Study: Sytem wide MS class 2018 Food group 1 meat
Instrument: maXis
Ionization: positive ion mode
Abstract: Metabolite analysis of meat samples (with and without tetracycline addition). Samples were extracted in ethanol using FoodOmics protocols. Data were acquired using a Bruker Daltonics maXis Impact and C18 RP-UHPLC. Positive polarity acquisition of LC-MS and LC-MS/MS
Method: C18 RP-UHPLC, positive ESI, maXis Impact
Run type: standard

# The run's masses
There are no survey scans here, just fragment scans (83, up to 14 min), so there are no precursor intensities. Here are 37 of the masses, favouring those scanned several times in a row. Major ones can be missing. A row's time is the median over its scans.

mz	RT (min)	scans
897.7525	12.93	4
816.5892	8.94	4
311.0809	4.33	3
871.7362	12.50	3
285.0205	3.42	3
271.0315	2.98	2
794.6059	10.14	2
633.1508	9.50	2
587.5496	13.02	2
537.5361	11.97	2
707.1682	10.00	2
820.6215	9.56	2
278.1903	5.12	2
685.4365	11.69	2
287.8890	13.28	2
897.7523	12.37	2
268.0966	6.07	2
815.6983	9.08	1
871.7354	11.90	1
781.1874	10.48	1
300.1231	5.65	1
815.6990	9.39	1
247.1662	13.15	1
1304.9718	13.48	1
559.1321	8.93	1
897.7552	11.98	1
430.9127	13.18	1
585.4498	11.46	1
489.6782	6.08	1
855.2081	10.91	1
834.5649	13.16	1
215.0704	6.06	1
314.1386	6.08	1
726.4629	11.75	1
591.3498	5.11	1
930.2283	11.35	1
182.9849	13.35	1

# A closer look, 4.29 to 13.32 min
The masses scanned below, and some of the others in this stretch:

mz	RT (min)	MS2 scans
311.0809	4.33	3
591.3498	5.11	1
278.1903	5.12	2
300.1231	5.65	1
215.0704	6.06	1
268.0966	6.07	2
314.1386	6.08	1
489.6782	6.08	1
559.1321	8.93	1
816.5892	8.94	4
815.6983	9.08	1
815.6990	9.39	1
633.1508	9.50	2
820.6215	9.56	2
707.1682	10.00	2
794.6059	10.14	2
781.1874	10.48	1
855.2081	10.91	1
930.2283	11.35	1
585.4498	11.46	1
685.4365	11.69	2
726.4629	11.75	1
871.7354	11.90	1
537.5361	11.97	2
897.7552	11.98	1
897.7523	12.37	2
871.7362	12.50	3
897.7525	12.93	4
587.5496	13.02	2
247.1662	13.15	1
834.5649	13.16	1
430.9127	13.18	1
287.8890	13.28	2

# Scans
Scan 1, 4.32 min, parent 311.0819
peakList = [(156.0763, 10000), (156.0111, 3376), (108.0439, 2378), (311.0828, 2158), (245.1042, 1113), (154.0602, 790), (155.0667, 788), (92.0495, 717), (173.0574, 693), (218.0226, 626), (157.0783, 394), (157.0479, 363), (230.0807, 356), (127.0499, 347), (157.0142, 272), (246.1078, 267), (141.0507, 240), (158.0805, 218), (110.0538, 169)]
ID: Likely Sulfadimethoxine, COc1cc(NS(=O)(=O)c2ccc(N)cc2)nc(OC)n1 (C12H14N4O4S, [M+H]+). Likely class: Benzene and substituted derivatives.
Peaks: m/z 92.0495 C6H6N+ (piece *c1ccc(N)cc1) | m/z 108.0439 C6H6NO+ | m/z 154.0602 C6H8N3O2+ (piece *Nc1cc(OC)nc(OC)n1) | m/z 156.0111 C6H6NO2S+ (piece *S(=O)(=O)c1ccc(N)cc1) | m/z 156.0763 C6H10N3O2+ (piece *Nc1cc(OC)nc(OC)n1) | m/z 218.0226 C6H8N3O4S+ (piece *S(=O)(=O)Nc1cc(OC)nc(OC)n1) | m/z 245.1042 C12H13N4O2+ (loss of H2O2S) | m/z 311.0828 C12H15N4O4S+ (precursor)
Possible structures for C12H14N4O4S [M+H]+ (probability): Sulfadimethoxine, COc1cc(NS(=O)(=O)c2ccc(N)cc2)nc(OC)n1 (79%) | sulphamoprine, COc1cc(OC)nc(NS(=O)(=O)c2ccc(N)cc2)n1 (9%) | Sulfadoxine, COc1ncnc(NS(=O)(=O)c2ccc(N)cc2)c1OC (5%) | other (7%)

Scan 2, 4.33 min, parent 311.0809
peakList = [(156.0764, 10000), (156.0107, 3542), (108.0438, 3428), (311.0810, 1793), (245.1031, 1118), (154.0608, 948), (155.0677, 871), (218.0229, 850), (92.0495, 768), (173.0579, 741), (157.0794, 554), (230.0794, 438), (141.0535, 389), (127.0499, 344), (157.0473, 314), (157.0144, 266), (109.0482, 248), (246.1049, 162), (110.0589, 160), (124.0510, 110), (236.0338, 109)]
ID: Likely Sulfadimethoxine, COc1cc(NS(=O)(=O)c2ccc(N)cc2)nc(OC)n1 (C12H14N4O4S, [M+H]+). Likely class: Benzene and substituted derivatives.
Peaks: m/z 92.0495 C6H6N+ (piece *c1ccc(N)cc1) | m/z 108.0438 C6H6NO+ | m/z 154.0608 C6H8N3O2+ (piece *Nc1cc(OC)nc(OC)n1) | m/z 156.0107 C6H6NO2S+ (piece *S(=O)(=O)c1ccc(N)cc1) | m/z 156.0764 C6H10N3O2+ (piece *Nc1cc(OC)nc(OC)n1) | m/z 218.0229 C6H8N3O4S+ (piece *S(=O)(=O)Nc1cc(OC)nc(OC)n1) | m/z 245.1031 C12H13N4O2+ (loss of H2O2S) | m/z 311.0810 C12H15N4O4S+ (precursor)
Possible structures for C12H14N4O4S [M+H]+ (probability): Sulfadimethoxine, COc1cc(NS(=O)(=O)c2ccc(N)cc2)nc(OC)n1 (79%) | sulphamoprine, COc1cc(OC)nc(NS(=O)(=O)c2ccc(N)cc2)n1 (9%) | Sulfadoxine, COc1ncnc(NS(=O)(=O)c2ccc(N)cc2)c1OC (5%) | other (7%)

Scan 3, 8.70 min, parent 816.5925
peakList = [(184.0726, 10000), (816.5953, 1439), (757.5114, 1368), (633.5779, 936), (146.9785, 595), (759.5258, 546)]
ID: Probably PC O-40:8, C48H82NO7P, as [M+H]+.
Peaks: m/z 184.0726 C5H15NO4P+ | m/z 816.5953 C48H83NO7P+ (precursor)

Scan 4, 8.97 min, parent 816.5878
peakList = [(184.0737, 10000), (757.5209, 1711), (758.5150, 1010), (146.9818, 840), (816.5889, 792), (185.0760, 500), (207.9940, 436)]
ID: Ion formula probably C46H84NNaO7P+.
Peaks: m/z 146.9818 C2H5NaO4P+ | m/z 816.5889 C46H84NNaO7P+ (precursor)

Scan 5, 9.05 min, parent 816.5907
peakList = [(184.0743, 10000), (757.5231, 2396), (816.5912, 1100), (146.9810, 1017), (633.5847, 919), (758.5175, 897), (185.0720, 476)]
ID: Ion formula probably C46H84NNaO7P+. Likely class: Glycerophospholipids.
Peaks: m/z 146.9810 C2H5NaO4P+ | m/z 816.5912 C46H84NNaO7P+ (precursor)

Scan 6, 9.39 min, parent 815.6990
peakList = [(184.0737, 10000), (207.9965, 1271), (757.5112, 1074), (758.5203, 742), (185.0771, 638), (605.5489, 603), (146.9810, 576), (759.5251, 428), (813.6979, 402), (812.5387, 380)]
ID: C47H96N2O6P+; most likely C47H95N2O6P as [M+H]+. No structure assigned. This scan alone may not settle the call.
Peaks: m/z 184.0737 C5H15NO4P+

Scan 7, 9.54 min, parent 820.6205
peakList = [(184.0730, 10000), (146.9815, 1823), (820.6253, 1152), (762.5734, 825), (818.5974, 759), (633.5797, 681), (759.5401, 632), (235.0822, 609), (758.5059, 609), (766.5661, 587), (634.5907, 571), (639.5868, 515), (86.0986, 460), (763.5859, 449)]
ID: Probably PC O-40:6, C48H86NO7P, as [M+H]+. This scan alone may not settle the call.
Peaks: m/z 184.0730 C5H15NO4P+ | m/z 633.5797 C41H77O4+ | m/z 820.6253 C48H87NO7P+ (precursor)

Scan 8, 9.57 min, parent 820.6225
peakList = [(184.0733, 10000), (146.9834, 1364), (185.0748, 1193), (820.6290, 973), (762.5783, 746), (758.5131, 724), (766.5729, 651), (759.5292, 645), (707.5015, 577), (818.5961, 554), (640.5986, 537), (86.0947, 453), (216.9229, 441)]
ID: Probably PC O-40:6, C48H86NO7P, as [M+H]+. This scan alone may not settle the call.
Peaks: m/z 146.9834 C4H4O4P+ | m/z 184.0733 C5H15NO4P+ | m/z 707.5015 C41H72O7P+ | m/z 762.5783 C45H81NO6P+ (loss of C3H6O) | m/z 766.5729 C44H81NO7P+ (loss of C4H6) | m/z 820.6290 C48H87NO7P+ (precursor)

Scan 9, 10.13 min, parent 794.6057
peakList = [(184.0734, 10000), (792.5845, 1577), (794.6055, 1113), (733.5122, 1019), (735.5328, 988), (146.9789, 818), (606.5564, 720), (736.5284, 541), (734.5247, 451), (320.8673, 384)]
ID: C46H85NO7P+; most likely C46H84NO7P as [M+H]+. No structure assigned. This scan alone may not settle the call.
Peaks: m/z 184.0734 C5H15NO4P+ | m/z 606.5564 C35H77NO4P+ | m/z 735.5328 C43H76O7P+ (loss of C3H9N) | m/z 736.5284 C42H75NO7P+ (loss of C4H10) | m/z 794.6055 C46H85NO7P+ (precursor)

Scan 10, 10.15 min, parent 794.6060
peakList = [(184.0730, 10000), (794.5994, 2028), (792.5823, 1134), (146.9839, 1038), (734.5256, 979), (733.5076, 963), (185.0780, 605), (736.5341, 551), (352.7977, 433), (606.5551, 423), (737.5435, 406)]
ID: Ion formula probably C46H85NO7P+. Likely class: Glycerophospholipids.
Peaks: m/z 146.9839 C4H4O4P+ | m/z 184.0730 C5H15NO4P+ | m/z 606.5551 C35H77NO4P+ | m/z 794.5994 C46H85NO7P+ (precursor)

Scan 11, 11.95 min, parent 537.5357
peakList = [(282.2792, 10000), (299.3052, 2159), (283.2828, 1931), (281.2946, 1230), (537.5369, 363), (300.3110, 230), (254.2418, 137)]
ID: Tentatively N-[2-(hexadecanoylamino)ethyl]hexadecanamide, CCCCCCCCCCCCCCCC(=O)NCCNC(=O)CCCCCCCCCCCCCCC or a related isomer (C34H68N2O2, [M+H]+). Likely class: Fatty Acyls.
Peaks: m/z 281.2946 C18H37N2+ | m/z 282.2792 C18H36NO+ | m/z 299.3052 C18H39N2O+ | m/z 537.5369 C34H69N2O2+ (precursor)

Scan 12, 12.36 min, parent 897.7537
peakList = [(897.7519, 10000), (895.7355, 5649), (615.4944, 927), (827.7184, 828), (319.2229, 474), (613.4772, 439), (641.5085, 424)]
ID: Composition C55H102NaO7+; not identified further.

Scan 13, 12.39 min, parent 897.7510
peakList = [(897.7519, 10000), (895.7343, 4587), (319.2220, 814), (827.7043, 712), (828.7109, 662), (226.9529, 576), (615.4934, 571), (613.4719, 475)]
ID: Composition C55H102NaO7+; not identified further. This scan alone may not settle the call.

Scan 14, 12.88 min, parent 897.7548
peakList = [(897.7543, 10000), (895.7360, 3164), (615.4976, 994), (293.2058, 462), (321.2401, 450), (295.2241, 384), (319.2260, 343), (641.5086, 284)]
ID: Composition C55H102NaO7+; not identified further. This scan alone may not settle the call.

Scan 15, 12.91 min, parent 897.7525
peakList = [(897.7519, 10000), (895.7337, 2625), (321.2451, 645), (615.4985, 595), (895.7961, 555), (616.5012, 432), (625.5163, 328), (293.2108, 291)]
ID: Composition C55H102NaO7+; not identified further.

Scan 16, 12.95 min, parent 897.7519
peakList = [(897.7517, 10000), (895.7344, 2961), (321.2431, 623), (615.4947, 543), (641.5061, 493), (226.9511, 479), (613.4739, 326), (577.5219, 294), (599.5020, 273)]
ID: Composition C55H102NaO7+; not identified further.

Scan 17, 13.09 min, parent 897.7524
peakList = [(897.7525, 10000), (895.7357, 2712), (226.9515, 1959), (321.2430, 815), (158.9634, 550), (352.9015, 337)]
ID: Ion formula probably C55H102NaO7+. This scan alone may not settle the call.

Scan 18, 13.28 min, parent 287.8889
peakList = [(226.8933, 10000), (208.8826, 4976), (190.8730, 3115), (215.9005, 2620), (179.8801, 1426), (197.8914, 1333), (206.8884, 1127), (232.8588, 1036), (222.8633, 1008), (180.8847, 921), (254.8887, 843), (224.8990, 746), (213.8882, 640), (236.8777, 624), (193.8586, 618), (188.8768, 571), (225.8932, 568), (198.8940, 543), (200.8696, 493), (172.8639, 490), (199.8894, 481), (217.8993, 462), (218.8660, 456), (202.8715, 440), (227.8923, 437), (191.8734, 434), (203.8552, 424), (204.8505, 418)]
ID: Reads as inorganic or metal-containing ion.

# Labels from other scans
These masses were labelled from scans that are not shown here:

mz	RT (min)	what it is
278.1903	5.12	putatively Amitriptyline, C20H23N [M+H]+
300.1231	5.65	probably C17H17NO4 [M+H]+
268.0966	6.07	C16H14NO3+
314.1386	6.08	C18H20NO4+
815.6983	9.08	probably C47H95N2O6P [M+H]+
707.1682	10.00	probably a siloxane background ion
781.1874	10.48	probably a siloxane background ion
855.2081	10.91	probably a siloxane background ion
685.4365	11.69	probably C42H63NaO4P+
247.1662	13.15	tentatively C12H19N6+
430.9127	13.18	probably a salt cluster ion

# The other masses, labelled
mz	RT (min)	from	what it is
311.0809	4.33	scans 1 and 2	likely Sulfadimethoxine, C12H14N4O4S [M+H]+, often an added standard
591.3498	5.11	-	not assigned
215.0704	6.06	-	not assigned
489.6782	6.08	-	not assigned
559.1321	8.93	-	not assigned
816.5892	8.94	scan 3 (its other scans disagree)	likely PC O-40:8, C48H82NO7P [M+H]+
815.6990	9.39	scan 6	probably C47H95N2O6P [M+H]+
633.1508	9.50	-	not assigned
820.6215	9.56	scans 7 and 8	likely PC O-40:6, C48H86NO7P [M+H]+
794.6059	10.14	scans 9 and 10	probably C46H84NO7P [M+H]+
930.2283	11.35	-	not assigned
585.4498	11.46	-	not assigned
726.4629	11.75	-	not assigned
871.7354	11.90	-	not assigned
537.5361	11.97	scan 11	tentatively N-[2-(hexadecanoylamino)ethyl]hexadecanamide or an isomer, C34H68N2O2 [M+H]+, usually a lab contaminant
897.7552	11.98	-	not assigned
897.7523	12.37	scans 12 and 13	probably C55H102NaO7+
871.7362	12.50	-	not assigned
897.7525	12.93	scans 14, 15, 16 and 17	probably C55H102NaO7+
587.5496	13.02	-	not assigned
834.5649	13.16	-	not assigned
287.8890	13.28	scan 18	probably an inorganic or metal-containing ion